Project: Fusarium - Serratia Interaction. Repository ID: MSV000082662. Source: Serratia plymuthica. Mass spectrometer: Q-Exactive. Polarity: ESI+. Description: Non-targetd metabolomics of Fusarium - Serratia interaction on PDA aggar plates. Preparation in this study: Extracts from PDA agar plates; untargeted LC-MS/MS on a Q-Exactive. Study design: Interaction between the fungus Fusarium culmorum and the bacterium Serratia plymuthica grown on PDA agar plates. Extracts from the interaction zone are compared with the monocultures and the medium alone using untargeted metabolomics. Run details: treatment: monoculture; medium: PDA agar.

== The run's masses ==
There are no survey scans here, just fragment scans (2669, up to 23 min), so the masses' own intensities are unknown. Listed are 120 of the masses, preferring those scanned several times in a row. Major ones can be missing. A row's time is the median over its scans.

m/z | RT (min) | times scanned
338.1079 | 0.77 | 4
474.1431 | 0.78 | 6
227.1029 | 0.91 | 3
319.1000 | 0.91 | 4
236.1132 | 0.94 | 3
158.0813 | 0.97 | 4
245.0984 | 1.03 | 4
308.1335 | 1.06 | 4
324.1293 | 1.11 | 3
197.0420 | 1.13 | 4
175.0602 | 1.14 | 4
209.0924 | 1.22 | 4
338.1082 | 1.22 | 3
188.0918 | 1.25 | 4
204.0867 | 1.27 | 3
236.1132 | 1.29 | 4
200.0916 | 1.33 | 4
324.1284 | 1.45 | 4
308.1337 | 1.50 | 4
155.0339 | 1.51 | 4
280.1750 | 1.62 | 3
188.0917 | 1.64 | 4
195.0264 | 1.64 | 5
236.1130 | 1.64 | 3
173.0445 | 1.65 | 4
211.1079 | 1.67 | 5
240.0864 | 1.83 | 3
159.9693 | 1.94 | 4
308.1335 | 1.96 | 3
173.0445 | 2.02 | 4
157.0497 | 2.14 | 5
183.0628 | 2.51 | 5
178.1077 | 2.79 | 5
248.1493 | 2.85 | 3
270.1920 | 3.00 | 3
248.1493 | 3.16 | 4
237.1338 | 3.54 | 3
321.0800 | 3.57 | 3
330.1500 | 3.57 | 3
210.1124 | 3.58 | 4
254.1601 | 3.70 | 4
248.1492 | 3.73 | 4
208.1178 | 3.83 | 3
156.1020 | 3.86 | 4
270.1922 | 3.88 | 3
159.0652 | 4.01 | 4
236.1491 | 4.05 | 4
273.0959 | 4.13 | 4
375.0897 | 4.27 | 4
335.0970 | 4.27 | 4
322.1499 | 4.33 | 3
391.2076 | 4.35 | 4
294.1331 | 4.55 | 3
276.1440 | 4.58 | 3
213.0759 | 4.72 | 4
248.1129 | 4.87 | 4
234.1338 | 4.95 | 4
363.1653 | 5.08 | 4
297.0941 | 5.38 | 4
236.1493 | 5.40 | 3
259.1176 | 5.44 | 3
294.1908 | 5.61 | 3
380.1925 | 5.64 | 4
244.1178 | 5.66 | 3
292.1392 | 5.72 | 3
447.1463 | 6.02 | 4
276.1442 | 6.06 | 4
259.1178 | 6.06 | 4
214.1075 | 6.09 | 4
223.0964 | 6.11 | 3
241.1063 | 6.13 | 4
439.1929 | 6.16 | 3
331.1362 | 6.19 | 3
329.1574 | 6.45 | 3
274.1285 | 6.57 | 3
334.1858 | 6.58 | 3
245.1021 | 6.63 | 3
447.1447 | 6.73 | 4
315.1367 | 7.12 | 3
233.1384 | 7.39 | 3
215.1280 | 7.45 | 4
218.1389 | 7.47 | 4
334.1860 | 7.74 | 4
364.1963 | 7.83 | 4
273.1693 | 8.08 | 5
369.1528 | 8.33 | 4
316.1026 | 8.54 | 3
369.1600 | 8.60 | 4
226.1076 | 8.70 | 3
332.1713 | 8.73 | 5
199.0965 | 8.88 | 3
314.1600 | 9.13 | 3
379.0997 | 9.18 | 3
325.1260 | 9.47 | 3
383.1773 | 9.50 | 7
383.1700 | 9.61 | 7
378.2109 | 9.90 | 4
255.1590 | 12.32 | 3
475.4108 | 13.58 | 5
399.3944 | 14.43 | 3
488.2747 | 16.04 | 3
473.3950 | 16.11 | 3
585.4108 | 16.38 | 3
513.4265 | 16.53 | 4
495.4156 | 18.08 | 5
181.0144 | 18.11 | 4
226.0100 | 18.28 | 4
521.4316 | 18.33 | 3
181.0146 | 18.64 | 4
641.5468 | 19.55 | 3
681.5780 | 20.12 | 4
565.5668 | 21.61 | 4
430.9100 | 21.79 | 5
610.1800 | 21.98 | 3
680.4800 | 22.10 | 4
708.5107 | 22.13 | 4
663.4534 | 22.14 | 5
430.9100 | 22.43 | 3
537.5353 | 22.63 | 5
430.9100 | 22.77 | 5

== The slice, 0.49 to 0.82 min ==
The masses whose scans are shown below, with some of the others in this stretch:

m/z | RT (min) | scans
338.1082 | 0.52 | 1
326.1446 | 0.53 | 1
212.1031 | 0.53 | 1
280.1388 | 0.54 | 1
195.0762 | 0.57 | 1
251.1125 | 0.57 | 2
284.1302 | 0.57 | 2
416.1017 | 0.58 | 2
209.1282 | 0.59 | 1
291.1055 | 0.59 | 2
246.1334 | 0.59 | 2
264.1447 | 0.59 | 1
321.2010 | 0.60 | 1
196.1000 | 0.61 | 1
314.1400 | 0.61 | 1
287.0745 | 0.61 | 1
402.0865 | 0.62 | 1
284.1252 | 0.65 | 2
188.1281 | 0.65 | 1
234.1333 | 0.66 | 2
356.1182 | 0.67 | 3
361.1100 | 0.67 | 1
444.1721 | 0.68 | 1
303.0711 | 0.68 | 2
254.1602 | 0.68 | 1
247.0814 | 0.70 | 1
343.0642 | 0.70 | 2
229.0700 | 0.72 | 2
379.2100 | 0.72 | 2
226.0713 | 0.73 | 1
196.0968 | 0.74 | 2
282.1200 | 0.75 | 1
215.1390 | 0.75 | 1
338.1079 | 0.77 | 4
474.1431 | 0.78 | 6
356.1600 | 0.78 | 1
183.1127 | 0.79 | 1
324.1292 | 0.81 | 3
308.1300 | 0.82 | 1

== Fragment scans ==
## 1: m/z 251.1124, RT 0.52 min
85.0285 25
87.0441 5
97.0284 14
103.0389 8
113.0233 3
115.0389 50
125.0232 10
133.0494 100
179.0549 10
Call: C10H19O7+; most likely C10H18O7 as [M+H]+. No structure assigned. Estimated probability 0.88.
Fragment ions: 179.0549 C6H11O6+ loss of C4H8O | 133.0494 C5H9O4+ loss of C5H10O3 | 125.0232 C6H5O3+ | 115.0389 C5H7O3+ loss of C5H12O4 | 103.0389 C4H7O3+ loss of C6H12O4 | 97.0284 C5H5O2+ | 87.0441 C4H7O2+ loss of C6H12O5 | 85.0285 C4H5O2+ loss of C6H14O5

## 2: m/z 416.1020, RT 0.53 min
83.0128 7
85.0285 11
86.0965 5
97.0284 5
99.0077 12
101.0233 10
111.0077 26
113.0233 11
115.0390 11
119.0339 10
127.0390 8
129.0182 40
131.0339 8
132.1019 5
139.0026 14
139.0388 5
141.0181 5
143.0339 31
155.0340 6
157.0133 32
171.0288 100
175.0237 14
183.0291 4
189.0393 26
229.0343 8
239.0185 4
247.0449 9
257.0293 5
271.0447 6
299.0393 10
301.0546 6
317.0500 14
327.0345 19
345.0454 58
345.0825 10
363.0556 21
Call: Small ions: 132.1019 C6H14NO2+, 127.0390 C6H7O3+, 115.0390 C5H7O3+, 113.0233 C5H5O3+, 111.0077 C5H3O3+, 101.0233 C4H5O3+, 99.0077 C4H3O3+, 97.0284 C5H5O2+, 85.0285 C4H5O2+, 83.0128 C4H3O2+. Tentative formulas, best first: C13H22NO14+, score 0.33. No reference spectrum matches.

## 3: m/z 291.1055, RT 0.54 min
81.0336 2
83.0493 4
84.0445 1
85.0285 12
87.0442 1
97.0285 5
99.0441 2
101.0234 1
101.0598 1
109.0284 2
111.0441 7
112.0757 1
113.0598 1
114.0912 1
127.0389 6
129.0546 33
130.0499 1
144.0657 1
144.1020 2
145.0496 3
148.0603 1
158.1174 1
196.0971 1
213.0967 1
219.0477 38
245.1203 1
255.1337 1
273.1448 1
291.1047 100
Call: Tentative composition C10H20NaO8+. Estimated probability 0.53.
Fragment ions: 291.1047 precursor | 219.0477 C6H12NaO7+ loss of C4H8O | 145.0496 C6H9O4+ | 129.0546 C6H9O3+ | 127.0389 C6H7O3+ | 111.0441 C6H7O2+ | 109.0284 C6H5O2+ | 99.0441 C5H7O2+ | 97.0285 C5H5O2+ | 85.0285 C4H5O2+ | 83.0493 C5H7O+ | 81.0336 C5H5O+

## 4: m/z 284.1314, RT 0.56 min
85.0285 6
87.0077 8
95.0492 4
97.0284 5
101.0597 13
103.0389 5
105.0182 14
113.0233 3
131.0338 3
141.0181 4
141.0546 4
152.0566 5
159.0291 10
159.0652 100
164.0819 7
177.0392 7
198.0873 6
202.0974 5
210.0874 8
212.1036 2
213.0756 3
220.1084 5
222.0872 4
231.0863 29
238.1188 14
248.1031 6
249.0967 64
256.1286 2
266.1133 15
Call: Small ions: 101.0597 C5H9O2+, 87.0077 C3H3O3+, 85.0285 C4H5O2+. No confident formula. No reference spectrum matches.

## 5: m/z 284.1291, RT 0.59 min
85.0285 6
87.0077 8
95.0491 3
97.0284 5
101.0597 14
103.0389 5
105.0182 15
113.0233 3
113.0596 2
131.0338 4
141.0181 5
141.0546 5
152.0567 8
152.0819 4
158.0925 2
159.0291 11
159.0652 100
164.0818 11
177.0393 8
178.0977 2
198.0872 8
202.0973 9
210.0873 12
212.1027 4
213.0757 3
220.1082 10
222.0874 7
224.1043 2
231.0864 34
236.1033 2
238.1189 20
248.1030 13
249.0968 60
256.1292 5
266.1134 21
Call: Small ions: 105.0182 C3H5O4+, 101.0597 C5H9O2+, 97.0284 C5H5O2+, 87.0077 C3H3O3+, 85.0285 C4H5O2+. No confident formula. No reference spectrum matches.

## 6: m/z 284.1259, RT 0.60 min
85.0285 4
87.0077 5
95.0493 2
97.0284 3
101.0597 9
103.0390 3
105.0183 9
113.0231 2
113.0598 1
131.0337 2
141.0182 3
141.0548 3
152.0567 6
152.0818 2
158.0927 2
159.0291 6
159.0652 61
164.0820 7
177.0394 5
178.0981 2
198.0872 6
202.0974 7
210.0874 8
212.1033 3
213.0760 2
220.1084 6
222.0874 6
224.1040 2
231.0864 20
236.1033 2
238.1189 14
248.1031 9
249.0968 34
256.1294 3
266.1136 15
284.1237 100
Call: Small ions: 141.0548 C7H9O3+, 105.0183 C3H5O4+, 101.0597 C5H9O2+, 97.0284 C5H5O2+, 87.0077 C3H3O3+, 85.0285 C4H5O2+. No confident formula. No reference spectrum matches.

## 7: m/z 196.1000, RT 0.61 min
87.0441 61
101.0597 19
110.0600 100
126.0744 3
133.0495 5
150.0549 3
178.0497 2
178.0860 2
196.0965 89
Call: Tentative formulas, best first: C7H18NO3S+, score 0.88. Top candidate: [M+H]+ of C7H17NO3S. If C7H18NO3S+: assigned product ions: 110.0600 C6H8NO+, 101.0597 C5H9O2+, 87.0441 C4H7O2+. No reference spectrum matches.

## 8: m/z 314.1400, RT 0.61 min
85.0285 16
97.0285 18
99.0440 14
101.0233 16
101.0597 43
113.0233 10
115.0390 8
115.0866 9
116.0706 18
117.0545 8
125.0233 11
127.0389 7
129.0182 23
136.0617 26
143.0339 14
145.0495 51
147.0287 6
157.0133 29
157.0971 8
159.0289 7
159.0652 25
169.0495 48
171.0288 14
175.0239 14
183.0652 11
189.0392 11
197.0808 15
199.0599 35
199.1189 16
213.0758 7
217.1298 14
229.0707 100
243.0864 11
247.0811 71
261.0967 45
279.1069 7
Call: Small ions: 125.0233 C6H5O3+, 117.0545 C5H9O3+, 116.0706 C5H10NO2+, 115.0866 C5H11N2O+, 115.0390 C5H7O3+, 113.0233 C5H5O3+, 101.0597 C5H9O2+, 101.0233 C4H5O3+, 99.0440 C5H7O2+, 97.0285 C5H5O2+, 85.0285 C4H5O2+. No confident formula. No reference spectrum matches.

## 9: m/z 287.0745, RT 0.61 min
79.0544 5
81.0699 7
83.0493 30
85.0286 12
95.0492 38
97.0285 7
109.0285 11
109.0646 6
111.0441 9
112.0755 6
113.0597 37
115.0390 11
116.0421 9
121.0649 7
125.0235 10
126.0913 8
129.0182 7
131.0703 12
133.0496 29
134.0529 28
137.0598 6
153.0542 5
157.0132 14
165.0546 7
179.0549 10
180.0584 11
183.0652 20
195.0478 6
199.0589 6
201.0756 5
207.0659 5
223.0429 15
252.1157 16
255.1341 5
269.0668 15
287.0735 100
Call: Small ions: 131.0703 C6H11O3+, 125.0235 C6H5O3+, 121.0649 C8H9O+, 115.0390 C5H7O3+, 113.0597 C6H9O2+, 111.0441 C6H7O2+, 109.0285 C6H5O2+, 97.0285 C5H5O2+, 95.0492 C6H7O+, 85.0286 C4H5O2+, 83.0493 C5H7O+, 81.0699 C6H9+, 79.0544 C6H7+. No confident formula. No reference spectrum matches.

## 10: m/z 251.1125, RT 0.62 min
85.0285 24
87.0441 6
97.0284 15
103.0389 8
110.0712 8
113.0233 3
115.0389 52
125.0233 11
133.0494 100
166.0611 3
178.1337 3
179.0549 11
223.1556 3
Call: C10H19O7+; most likely C10H18O7 as [M+H]+. No structure assigned. Estimated probability 0.88.
Fragment ions: 179.0549 C6H11O6+ loss of C4H8O | 133.0494 C5H9O4+ loss of C5H10O3 | 125.0233 C6H5O3+ | 115.0389 C5H7O3+ loss of C5H12O4 | 103.0389 C4H7O3+ loss of C6H12O4 | 97.0284 C5H5O2+ | 87.0441 C4H7O2+ loss of C6H12O5 | 85.0285 C4H5O2+ loss of C6H14O5

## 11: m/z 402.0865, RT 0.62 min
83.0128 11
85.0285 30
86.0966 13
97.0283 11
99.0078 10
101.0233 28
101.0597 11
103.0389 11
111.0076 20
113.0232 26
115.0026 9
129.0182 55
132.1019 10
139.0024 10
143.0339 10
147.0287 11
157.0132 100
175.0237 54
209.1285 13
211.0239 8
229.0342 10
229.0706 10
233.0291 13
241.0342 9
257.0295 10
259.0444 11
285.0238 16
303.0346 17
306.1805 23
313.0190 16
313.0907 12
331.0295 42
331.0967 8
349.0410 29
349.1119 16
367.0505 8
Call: Small ions: 132.1019 C6H14NO2+, 115.0026 C4H3O4+, 113.0232 C5H5O3+, 111.0076 C5H3O3+, 103.0389 C4H7O3+, 101.0597 C5H9O2+, 101.0233 C4H5O3+, 99.0078 C4H3O3+, 86.0966 C5H12N+, 85.0285 C4H5O2+, 83.0128 C4H3O2+. Tentative formulas, best first: C12H20NO14+, score 0.31. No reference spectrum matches.

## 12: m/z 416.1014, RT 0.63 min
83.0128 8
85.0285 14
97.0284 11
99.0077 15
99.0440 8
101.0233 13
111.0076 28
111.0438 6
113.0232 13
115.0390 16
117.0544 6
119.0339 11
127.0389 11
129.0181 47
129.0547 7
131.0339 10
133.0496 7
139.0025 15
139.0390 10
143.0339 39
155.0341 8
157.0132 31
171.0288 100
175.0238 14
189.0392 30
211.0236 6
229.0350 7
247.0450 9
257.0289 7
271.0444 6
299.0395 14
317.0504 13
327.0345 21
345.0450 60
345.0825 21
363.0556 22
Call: Small ions: 139.0390 C7H7O3+, 129.0547 C6H9O3+, 117.0544 C5H9O3+, 115.0390 C5H7O3+, 113.0232 C5H5O3+, 111.0076 C5H3O3+, 101.0233 C4H5O3+, 99.0077 C4H3O3+, 97.0284 C5H5O2+, 85.0285 C4H5O2+, 83.0128 C4H3O2+. Tentative formulas, best first: C13H22NO14+, score 0.21. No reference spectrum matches.

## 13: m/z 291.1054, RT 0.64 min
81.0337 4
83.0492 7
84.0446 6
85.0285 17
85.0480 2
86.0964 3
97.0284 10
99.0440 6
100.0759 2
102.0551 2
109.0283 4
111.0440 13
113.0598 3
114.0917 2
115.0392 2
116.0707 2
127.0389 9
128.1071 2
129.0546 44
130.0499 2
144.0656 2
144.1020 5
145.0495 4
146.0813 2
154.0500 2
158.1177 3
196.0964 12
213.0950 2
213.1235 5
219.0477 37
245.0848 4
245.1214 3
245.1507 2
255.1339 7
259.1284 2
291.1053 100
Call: Tentative composition C10H20NaO8+. Estimated probability 0.53.
Fragment ions: 291.1053 precursor | 219.0477 C6H12NaO7+ loss of C4H8O | 145.0495 C6H9O4+ | 129.0546 C6H9O3+ | 127.0389 C6H7O3+ | 115.0392 C5H7O3+ | 113.0598 C6H9O2+ | 111.0440 C6H7O2+ | 109.0283 C6H5O2+ | 99.0440 C5H7O2+ | 97.0284 C5H5O2+ | 85.0285 C4H5O2+ | 83.0492 C5H7O+ | 81.0337 C5H5O+

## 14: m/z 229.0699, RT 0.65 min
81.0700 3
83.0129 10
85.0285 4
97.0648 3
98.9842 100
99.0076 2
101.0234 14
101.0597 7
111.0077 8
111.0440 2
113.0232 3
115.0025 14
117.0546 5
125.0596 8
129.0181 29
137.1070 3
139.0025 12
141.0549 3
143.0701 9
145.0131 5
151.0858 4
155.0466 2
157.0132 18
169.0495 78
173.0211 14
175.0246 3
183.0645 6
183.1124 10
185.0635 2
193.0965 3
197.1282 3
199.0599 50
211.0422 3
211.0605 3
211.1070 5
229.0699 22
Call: Mass differences fit CH2O to 199.0599, C2H4O2 to 169.0495, C6H10O4 to 83.0129. Small ions: 115.0025 C4H3O4+, 111.0077 C5H3O3+, 101.0597 C5H9O2+, 101.0234 C4H5O3+, 83.0129 C4H3O2+. No confident formula. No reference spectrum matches.

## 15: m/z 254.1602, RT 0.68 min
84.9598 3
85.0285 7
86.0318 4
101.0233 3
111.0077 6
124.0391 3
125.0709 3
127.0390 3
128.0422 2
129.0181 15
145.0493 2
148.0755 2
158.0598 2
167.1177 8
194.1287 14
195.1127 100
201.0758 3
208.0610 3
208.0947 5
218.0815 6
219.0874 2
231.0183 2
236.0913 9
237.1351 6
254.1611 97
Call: Tentatively Verpacamide A, NC(N)=NCCCC1NC(=O)C2CCCN2C1=O or a related isomer (C11H19N5O2, [M+H]+). Estimated probability 0.54.
Fragment ions: 254.1611 precursor | 237.1351 C11H17N4O2+ loss of NH3 | 195.1127 C10H15N2O2+ loss of CH5N3 | 194.1287 C10H16N3O+ loss of CH4N2O | 167.1177 C9H15N2O+ loss of C2H5N3O | 85.0285 C4H5O2+ loss of C7H15N5

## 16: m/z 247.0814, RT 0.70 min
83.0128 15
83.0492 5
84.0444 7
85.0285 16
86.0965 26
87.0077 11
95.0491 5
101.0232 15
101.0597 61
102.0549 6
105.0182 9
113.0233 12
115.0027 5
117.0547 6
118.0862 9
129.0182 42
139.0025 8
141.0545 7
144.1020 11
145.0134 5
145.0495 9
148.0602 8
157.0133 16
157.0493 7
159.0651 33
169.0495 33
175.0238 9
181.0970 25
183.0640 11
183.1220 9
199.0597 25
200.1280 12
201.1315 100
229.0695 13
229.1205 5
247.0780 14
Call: Mass differences fit C6H10O4 to 101.0232, C6H10O5 to 85.0285. Small ions: 117.0547 C5H9O3+, 115.0027 C4H3O4+, 113.0233 C5H5O3+, 105.0182 C3H5O4+, 102.0549 C4H8NO2+, 101.0232 C4H5O3+, 87.0077 C3H3O3+, 85.0285 C4H5O2+, 84.0444 C4H6NO+, 83.0492 C5H7O+, 83.0128 C4H3O2+. No confident formula. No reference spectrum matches.

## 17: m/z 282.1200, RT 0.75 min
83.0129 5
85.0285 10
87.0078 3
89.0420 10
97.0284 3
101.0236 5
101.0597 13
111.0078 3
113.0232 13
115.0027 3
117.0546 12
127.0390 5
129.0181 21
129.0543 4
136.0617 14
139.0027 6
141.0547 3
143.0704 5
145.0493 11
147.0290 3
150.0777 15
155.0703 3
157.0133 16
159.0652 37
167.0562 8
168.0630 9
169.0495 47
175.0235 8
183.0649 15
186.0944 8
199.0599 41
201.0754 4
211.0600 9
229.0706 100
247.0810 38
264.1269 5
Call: Mass differences fit C5H8O4 to 150.0777, C6H10O4 to 136.0617. Small ions: 143.0704 C7H11O3+, 117.0546 C5H9O3+, 101.0597 C5H9O2+, 101.0236 C4H5O3+, 85.0285 C4H5O2+. No confident formula. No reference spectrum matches.

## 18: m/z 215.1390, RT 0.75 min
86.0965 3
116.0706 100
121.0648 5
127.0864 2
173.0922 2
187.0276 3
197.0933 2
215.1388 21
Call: C10H19N2O3+; most likely C10H18N2O3 as [M+H]+. No structure assigned. Estimated probability 0.90. Class: Carboxylic acids and derivatives.
Fragment ions: 215.1388 precursor | 121.0648 C8H9O+ | 116.0706 C5H10NO2+ loss of C5H9NO

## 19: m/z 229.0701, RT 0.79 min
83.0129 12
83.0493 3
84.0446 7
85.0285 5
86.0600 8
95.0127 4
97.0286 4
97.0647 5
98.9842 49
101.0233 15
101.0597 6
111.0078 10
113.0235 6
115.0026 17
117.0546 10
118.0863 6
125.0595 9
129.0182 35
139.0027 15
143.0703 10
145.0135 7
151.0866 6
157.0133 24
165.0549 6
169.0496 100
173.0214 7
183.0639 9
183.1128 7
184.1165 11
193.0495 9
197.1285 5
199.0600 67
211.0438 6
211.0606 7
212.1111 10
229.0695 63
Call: Tentative composition C10H13O6+. This ion alone may not settle the call. Estimated probability 0.59.
Fragment ions: 229.0695 precursor | 211.0606 C10H11O5+ loss of H2O | 199.0600 C9H11O5+ loss of CH2O | 193.0495 C10H9O4+ loss of 2 H2O | 169.0496 C8H9O4+ loss of C2H4O2 | 165.0549 C9H9O3+ loss of CH2O2 + H2O | 157.0133 C6H5O5+ loss of C4H8O | 145.0135 C5H5O5+ loss of C5H8O | 143.0703 C7H11O3+ loss of C3H2O3 | 129.0182 C5H5O4+ loss of C5H8O2 | 125.0595 C7H9O2+ loss of C3H4O4 | 117.0546 C5H9O3+ loss of C5H4O3 | 115.0026 C4H3O4+ loss of C6H10O2 | 113.0235 C5H5O3+ loss of C5H8O3 | 111.0078 C5H3O3+ loss of C5H10O3 | 101.0597 C5H9O2+ loss of C5H4O4 | 101.0233 C4H5O3+ loss of C6H8O3 | 97.0647 C6H9O+ loss of C4H4O5 | 97.0286 C5H5O2+ loss of C5H8O4 | 95.0127 C5H3O2+ loss of C5H10O4 | 85.0285 C4H5O2+ loss of C6H8O4 | 83.0129 C4H3O2+ loss of C6H10O4

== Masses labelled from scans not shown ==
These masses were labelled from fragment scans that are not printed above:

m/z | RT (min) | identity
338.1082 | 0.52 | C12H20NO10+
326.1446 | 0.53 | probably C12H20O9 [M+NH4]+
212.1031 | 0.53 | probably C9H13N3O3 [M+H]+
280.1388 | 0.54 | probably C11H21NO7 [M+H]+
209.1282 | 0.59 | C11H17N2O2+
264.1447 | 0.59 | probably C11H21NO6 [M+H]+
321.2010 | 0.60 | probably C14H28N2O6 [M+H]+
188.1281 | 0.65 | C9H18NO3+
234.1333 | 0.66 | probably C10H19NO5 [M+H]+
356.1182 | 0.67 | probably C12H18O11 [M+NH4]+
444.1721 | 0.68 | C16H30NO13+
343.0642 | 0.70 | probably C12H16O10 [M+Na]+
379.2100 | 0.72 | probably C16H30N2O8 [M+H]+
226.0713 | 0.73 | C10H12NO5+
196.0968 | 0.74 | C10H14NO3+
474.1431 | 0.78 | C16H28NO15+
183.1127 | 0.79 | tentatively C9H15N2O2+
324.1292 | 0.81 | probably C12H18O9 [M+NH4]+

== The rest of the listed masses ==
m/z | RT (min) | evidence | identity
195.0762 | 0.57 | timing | probably [M+H-NH3]+ of the molecule that gives 212.1031 (C9H13N3O3)
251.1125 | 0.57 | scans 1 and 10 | probably C10H18O7 [M+H]+
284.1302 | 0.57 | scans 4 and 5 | unknown
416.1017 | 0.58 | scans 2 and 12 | unknown
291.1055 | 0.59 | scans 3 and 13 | tentatively C10H20NaO8+
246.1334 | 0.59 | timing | probably [M+H-H2O]+ of the molecule that gives 264.1447 (C11H21NO6)
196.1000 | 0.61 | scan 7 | unknown
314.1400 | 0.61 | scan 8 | unknown
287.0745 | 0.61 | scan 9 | unknown
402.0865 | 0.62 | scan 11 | unknown
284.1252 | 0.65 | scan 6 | unknown
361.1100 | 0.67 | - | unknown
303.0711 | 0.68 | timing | probably [M+H-2H2O]+ of the molecule that gives 356.1182 (C12H18O11)
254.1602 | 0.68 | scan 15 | tentatively Verpacamide A or an isomer, C11H19N5O2 [M+H]+
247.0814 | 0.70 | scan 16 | unknown
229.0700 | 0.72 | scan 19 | tentatively C10H13O6+
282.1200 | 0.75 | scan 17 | unknown
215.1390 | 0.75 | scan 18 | probably C10H18N2O3 [M+H]+
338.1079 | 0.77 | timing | probably [M+NH4]+ of the molecule that gives 343.0642 (C12H16O10)
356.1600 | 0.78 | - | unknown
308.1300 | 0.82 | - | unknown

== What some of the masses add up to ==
- At 0.53 min, 2 masses probably come from one molecule, C9H13N3O3: 212.1031 [M+H]+ and 195.0762 [M+H-NH3]+.
- At 0.59 min, 2 masses probably come from one molecule, C11H21NO6: 264.1447 [M+H]+ and 246.1334 [M+H-H2O]+.
- At 0.67 min, 2 masses probably come from one molecule, C12H18O11: 356.1182 [M+NH4]+ and 303.0711 [M+H-2H2O]+.
- At 0.70 min, 2 masses probably come from one molecule, C12H16O10: 343.0642 [M+Na]+ and 338.1079 [M+NH4]+.